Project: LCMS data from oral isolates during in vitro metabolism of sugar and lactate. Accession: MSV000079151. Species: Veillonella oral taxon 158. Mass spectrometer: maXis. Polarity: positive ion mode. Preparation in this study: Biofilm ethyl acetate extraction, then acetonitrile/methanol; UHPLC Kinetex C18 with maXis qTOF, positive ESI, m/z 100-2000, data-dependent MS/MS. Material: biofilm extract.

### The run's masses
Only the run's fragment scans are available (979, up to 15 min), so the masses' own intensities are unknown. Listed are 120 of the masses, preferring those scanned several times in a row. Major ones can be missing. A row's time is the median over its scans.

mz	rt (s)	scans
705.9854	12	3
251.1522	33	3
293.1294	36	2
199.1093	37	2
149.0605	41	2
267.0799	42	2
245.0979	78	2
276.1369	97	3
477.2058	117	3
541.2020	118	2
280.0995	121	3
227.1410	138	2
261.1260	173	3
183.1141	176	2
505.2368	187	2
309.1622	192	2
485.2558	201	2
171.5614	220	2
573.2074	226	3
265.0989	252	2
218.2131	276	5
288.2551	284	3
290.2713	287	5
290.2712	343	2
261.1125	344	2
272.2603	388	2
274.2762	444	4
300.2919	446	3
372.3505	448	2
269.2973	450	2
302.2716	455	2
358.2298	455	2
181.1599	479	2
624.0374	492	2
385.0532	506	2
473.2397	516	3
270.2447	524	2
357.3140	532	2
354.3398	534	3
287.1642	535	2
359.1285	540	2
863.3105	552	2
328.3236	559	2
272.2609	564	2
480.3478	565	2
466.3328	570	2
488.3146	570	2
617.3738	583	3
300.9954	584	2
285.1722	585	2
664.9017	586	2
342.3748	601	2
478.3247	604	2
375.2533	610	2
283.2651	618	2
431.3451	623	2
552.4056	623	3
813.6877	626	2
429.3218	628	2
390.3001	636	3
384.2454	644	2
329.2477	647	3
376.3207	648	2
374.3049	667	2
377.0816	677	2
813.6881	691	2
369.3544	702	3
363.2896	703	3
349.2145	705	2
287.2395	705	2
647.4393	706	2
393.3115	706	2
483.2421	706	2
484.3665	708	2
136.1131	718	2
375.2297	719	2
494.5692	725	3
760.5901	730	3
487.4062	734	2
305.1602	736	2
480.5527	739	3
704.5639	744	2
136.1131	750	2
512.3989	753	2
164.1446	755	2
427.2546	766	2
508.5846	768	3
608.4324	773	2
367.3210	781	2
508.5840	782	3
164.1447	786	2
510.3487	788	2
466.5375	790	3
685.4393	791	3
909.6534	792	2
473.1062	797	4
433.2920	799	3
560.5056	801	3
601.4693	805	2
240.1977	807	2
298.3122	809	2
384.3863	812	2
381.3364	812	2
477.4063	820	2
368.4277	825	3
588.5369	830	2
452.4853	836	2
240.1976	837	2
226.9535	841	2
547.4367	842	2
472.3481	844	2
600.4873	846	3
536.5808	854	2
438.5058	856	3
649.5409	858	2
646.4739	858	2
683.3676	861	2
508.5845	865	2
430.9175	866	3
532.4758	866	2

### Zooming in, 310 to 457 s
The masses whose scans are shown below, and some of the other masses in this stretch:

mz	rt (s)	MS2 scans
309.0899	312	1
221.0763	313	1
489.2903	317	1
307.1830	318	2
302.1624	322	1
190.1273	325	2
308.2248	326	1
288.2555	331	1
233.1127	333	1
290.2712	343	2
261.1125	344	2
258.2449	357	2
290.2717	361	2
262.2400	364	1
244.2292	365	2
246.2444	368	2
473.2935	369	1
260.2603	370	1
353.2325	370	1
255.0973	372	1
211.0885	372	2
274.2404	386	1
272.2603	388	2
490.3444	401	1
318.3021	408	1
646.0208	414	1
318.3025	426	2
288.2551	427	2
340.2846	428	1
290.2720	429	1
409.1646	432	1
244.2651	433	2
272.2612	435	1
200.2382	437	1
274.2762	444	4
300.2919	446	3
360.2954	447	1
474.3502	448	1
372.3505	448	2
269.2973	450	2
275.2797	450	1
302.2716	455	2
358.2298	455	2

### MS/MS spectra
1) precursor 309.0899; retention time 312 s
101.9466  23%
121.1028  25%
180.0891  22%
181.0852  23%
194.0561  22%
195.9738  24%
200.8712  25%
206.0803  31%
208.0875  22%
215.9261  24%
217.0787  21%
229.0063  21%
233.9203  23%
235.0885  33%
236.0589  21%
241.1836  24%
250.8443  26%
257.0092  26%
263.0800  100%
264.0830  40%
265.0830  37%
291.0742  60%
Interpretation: Tentative composition C17H13N2O4+.

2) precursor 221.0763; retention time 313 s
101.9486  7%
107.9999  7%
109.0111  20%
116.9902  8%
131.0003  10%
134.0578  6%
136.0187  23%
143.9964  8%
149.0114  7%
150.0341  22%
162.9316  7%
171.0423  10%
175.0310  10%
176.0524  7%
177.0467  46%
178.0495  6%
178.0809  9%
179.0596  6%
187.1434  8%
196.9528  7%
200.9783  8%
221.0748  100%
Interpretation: Tentatively 2-(4-Morpholinyl)benzothiazole, c1ccc2sc(N3CCOCC3)nc2c1 (C11H12N2OS, [M+H]+).

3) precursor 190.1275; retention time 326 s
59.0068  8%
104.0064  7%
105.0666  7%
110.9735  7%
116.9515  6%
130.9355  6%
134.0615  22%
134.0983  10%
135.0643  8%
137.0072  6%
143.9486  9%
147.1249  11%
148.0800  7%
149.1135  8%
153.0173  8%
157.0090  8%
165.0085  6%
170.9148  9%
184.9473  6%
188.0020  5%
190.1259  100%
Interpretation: Tentative composition C9H20NOS+. A better scan would help confirm this.

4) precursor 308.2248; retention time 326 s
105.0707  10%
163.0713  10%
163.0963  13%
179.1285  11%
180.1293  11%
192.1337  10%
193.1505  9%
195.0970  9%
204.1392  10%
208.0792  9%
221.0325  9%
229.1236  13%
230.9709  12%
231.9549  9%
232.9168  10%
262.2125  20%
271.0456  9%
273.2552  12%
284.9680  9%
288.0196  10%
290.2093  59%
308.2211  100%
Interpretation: Tentative composition C18H30NO3+.

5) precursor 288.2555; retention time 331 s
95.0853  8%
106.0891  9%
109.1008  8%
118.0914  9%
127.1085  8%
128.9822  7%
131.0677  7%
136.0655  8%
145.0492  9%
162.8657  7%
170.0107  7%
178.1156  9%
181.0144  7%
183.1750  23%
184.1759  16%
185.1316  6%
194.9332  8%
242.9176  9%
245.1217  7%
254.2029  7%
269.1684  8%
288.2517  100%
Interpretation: Tentative composition C16H34NO3+.

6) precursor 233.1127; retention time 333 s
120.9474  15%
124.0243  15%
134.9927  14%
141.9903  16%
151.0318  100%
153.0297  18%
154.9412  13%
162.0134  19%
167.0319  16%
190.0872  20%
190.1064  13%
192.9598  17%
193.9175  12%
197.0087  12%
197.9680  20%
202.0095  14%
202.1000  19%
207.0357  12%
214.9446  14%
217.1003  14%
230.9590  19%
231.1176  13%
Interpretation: Composition C13H17N2S+; not identified further. A better scan would help confirm this. Some main peaks are unassigned, so the spectrum may be mixed.

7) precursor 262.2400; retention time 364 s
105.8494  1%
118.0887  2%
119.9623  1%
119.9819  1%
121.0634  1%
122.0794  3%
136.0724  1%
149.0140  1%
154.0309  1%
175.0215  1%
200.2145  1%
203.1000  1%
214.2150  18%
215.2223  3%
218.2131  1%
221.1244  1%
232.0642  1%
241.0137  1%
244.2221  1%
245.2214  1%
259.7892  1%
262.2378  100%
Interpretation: Tentative formulas, best first: C14H32NO3+, score 0.14. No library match.

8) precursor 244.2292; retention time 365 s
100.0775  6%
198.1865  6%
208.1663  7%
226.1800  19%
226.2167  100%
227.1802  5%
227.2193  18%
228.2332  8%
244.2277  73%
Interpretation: Tentative composition C14H30NO2+. Estimated probability 0.63.
Peak formulas, by exact mass:
  m/z 244.2277 C14H30NO2+ (precursor)
  m/z 226.2167 C14H28NO+ (loss of H2O)
  m/z 198.1865 C12H24NO+ (loss of C2H6O)

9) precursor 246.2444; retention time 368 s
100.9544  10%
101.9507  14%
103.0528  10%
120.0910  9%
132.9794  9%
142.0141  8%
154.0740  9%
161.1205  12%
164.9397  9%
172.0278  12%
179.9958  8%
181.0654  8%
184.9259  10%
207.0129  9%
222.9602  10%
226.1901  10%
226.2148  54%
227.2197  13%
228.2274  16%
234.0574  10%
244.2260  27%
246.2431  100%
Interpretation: Tentative composition C14H32NO2+.

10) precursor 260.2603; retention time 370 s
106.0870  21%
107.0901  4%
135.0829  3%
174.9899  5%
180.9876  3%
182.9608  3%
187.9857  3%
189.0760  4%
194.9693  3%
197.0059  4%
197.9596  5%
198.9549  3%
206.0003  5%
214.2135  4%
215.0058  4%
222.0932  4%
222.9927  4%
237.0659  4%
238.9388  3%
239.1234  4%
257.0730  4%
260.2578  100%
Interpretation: Tentative composition C15H34NO2+.

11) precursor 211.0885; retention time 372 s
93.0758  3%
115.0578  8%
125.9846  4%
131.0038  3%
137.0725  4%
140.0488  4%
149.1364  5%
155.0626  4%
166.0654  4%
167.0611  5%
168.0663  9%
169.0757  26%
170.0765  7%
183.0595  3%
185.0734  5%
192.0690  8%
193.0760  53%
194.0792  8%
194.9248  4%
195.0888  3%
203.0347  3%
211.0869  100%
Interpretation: Likely 1-acetyl beta carboline, CC(=O)c1nccc2c1[nH]c1ccccc12 (C13H10N2O, [M+H]+). Estimated probability 0.90. Class: Harmala alkaloids.
Peak formulas, by exact mass:
  m/z 211.0869 C13H11N2O+ (precursor)
  m/z 193.0760 C13H9N2+ (loss of H2O)
  m/z 169.0757 C11H9N2+ (loss of C2H2O)
  m/z 167.0611 C11H7N2+ (loss of C2H4O)
  m/z 166.0654 C12H8N+ (loss of CH3NO)
  m/z 140.0488 C10H6N+ (loss of C3H5NO)
Structure candidates for C13H10N2O [M+H]+, most likely first:
  1-acetyl beta carboline, CC(=O)c1nccc2c1[nH]c1ccccc12 0.90
  something else 0.10

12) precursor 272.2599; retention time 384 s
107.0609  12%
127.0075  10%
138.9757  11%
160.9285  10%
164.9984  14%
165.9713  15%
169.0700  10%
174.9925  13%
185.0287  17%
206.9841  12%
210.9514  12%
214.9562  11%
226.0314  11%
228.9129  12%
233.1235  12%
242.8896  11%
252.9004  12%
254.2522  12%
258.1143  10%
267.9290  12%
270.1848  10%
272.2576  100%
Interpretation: Tentative composition C16H34NO2+. Some main peaks are unassigned, so the spectrum may be mixed.

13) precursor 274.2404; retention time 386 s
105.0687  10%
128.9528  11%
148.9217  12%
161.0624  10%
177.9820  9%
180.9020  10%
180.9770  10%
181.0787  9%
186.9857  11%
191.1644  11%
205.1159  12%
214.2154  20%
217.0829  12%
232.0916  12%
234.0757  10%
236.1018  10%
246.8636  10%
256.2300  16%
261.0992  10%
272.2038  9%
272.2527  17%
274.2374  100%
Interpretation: Losses from the precursor: H2O to 256.2300, C2H4O2 to 214.2154. No formula scored well. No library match.

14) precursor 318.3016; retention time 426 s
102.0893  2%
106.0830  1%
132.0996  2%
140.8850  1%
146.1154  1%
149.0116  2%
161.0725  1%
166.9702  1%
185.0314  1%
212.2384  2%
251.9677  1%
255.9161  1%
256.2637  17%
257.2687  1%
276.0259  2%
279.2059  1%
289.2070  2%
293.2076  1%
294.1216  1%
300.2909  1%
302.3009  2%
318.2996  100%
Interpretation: Tentative composition C18H40NO3+. Estimated probability 0.87. Class: Organonitrogen compounds.
Peak formulas, by exact mass:
  m/z 318.2996 C18H40NO3+ (precursor)
  m/z 300.2909 C18H38NO2+ (loss of H2O)
  m/z 256.2637 C16H34NO+ (loss of C2H6O2)
  m/z 212.2384 C14H30N+
  m/z 146.1154 C7H16NO2+
  m/z 102.0893 C5H12NO+

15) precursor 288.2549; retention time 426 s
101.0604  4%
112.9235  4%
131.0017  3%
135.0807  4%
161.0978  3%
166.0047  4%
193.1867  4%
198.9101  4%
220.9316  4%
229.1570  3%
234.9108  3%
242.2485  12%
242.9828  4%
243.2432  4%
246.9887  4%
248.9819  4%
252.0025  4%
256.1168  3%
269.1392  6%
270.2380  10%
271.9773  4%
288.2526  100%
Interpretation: Tentative composition C16H34NO3+.

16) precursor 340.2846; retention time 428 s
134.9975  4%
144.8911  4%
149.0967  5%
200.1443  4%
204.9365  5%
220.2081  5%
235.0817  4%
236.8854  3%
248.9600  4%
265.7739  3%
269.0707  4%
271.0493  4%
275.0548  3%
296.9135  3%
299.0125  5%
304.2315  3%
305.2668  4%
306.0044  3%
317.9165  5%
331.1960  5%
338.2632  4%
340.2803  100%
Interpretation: Tentative composition C18H39NNaO3+. This ion alone may not settle the call.

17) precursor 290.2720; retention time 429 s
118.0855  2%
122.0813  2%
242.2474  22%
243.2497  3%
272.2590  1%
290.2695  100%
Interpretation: Tentative composition C16H36NO3+. A better scan would help confirm this. Estimated probability 0.75.
Peak formulas, by exact mass:
  m/z 290.2695 C16H36NO3+ (precursor)
  m/z 272.2590 C16H34NO2+ (loss of H2O)
  m/z 242.2474 C15H32NO+ (loss of CH4O2)
  m/z 122.0813 C4H12NO3+
  m/z 118.0855 C5H12NO2+

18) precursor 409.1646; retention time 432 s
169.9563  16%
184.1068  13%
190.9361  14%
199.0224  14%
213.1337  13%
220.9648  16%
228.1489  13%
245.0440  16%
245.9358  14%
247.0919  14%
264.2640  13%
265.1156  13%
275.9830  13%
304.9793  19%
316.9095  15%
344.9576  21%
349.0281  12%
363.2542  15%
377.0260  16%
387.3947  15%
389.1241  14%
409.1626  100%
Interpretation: Tentative composition C22H26NaO6+. This ion alone may not settle the call. Some main peaks are unassigned, so the spectrum may be mixed.

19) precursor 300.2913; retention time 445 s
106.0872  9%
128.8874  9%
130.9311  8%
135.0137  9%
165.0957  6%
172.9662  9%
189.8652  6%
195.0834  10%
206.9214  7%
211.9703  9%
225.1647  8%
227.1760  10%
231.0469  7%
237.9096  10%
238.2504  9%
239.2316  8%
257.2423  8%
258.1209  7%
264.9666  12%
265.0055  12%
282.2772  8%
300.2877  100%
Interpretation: Tentative composition C18H38NO2+.

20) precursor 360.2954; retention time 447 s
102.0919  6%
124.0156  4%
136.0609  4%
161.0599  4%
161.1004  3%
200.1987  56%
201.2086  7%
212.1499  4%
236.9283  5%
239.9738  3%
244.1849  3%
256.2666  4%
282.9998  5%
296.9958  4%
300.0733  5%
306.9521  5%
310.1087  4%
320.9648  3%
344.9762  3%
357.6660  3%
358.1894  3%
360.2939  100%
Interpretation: Tentative formulas, best first: C23H38NO2+, score 0.12. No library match.

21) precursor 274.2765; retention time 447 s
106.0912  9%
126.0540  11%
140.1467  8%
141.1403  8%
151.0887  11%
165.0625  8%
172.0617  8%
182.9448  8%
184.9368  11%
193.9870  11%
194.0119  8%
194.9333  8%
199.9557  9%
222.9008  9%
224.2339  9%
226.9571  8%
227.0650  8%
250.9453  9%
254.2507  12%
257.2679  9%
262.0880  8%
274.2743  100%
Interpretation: Tentative composition C16H36NO2+. A better scan would help confirm this.

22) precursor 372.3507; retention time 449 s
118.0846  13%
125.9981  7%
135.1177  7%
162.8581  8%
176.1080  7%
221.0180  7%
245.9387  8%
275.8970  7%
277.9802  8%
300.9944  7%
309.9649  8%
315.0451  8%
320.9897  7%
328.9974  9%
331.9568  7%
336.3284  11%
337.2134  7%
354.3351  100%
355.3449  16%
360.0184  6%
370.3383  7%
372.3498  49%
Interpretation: Tentative composition C22H46NO3+. Estimated probability 0.73.
Peak formulas, by exact mass:
  m/z 372.3498 C22H46NO3+ (precursor)
  m/z 354.3351 C22H44NO2+ (loss of H2O)
  m/z 336.3284 C22H42NO+ (loss of 2 H2O)
  m/z 135.1177 C10H15+
  m/z 118.0846 C5H12NO2+

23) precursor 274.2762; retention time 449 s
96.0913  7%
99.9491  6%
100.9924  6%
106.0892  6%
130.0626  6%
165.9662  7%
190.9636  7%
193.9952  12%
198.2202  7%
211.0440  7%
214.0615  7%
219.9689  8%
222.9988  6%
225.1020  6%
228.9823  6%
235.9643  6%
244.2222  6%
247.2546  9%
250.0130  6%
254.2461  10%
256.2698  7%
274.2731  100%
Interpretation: Tentative composition C16H36NO2+. A better scan would help confirm this.

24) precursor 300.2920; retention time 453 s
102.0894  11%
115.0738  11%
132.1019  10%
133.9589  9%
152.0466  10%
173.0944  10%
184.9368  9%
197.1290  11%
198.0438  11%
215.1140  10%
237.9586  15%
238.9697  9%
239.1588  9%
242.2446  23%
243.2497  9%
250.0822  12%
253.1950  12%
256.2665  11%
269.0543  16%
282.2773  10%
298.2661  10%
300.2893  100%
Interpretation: Tentative composition C18H38NO2+.

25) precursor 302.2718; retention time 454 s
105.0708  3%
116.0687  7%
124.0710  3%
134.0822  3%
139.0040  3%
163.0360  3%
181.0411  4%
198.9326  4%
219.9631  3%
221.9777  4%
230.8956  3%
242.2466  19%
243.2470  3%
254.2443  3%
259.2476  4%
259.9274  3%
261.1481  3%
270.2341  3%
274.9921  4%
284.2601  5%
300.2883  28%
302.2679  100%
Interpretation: Losses from the precursor: H2O to 284.2601, C2H4O2 to 242.2466. No formula scored well. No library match.

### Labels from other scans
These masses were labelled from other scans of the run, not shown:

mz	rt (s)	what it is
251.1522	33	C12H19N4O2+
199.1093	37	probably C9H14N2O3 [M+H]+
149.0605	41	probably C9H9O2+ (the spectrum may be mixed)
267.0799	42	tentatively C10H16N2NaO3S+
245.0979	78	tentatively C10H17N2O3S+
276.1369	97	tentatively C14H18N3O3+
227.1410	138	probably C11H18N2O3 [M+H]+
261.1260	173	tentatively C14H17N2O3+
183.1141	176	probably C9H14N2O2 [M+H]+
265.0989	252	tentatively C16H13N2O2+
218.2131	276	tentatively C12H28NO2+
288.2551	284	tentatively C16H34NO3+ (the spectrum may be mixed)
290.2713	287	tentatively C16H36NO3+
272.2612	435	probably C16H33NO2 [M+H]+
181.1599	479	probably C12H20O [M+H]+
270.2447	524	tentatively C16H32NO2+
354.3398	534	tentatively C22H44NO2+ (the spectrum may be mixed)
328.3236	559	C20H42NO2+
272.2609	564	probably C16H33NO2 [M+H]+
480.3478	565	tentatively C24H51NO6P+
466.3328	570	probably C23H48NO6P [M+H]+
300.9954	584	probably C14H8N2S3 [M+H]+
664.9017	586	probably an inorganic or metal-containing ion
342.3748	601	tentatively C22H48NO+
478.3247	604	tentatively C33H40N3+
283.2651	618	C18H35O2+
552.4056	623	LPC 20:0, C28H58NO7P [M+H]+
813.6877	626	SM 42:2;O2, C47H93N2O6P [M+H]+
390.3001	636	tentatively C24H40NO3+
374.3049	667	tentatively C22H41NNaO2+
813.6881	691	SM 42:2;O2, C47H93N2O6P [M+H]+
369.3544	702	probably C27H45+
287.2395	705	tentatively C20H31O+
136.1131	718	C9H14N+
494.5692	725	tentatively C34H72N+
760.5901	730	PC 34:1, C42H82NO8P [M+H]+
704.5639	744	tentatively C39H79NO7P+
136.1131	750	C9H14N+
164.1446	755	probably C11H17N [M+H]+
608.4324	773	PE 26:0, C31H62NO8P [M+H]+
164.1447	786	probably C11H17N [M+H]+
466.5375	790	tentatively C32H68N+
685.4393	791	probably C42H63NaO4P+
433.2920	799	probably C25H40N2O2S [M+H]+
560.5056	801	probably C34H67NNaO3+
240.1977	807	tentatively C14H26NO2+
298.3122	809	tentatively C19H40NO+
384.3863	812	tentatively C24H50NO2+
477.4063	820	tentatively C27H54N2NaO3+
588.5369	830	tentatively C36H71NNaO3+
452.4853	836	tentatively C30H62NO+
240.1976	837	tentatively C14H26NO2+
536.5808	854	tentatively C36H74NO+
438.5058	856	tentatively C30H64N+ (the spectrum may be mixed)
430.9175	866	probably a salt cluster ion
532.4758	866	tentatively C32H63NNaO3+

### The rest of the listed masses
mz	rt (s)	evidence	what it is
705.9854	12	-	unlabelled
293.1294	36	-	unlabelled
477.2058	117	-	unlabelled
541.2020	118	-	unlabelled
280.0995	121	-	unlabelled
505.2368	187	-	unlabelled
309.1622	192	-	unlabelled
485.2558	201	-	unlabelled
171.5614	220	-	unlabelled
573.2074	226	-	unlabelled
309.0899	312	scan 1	tentatively C17H13N2O4+
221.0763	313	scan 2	tentatively 2-(4-Morpholinyl)benzothiazole, C11H12N2OS [M+H]+, usually a lab contaminant
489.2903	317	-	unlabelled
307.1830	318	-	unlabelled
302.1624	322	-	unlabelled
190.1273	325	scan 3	tentatively C9H20NOS+
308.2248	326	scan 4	tentatively C18H30NO3+
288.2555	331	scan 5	tentatively C16H34NO3+
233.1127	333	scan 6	probably C13H17N2S+ (the spectrum may be mixed)
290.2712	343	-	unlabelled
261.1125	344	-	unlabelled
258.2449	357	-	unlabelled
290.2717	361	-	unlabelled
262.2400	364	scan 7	unlabelled
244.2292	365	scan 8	tentatively C14H30NO2+
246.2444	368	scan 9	tentatively C14H32NO2+
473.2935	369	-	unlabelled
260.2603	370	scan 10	tentatively C15H34NO2+
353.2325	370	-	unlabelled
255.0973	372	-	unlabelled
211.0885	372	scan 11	likely 1-acetyl beta carboline, C13H10N2O [M+H]+
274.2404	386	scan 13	unlabelled
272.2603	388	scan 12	tentatively C16H34NO2+ (the spectrum may be mixed)
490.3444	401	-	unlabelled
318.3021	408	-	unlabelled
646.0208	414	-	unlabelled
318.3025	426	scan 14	tentatively C18H40NO3+
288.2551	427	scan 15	tentatively C16H34NO3+
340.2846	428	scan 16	tentatively C18H39NNaO3+
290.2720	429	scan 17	tentatively C16H36NO3+
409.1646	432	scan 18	tentatively C22H26NaO6+ (the spectrum may be mixed)
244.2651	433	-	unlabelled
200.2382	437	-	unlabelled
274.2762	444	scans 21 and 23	tentatively C16H36NO2+
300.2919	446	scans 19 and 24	tentatively C18H38NO2+
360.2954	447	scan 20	unlabelled
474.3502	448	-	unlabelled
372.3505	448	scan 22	tentatively C22H46NO3+
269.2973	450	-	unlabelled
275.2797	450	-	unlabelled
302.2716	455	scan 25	unlabelled
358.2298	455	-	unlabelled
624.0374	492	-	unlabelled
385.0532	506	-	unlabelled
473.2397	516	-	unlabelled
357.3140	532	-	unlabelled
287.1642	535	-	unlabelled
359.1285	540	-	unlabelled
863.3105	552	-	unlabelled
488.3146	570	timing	probably [M+Na]+ of the molecule that gives 466.3328 (C23H48NO6P)
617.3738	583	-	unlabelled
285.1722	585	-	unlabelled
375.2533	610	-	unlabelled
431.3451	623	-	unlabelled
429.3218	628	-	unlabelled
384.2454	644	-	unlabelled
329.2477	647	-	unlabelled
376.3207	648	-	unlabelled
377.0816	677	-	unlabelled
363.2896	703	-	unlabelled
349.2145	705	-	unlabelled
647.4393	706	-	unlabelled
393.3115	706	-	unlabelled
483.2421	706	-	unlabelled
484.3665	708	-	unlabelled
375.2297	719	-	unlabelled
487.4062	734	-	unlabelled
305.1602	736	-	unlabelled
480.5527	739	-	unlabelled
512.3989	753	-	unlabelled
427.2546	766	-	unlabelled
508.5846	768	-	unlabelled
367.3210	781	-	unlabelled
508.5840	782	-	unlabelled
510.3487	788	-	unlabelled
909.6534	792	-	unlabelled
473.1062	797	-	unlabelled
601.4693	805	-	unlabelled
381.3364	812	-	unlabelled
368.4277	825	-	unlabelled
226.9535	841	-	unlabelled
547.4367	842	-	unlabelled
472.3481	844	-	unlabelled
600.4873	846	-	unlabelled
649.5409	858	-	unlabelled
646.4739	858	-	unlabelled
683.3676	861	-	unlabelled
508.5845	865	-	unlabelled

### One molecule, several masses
- At 570 s, 2 masses probably come from one molecule, C23H48NO6P: 466.3328 [M+H]+ and 488.3146 [M+Na]+.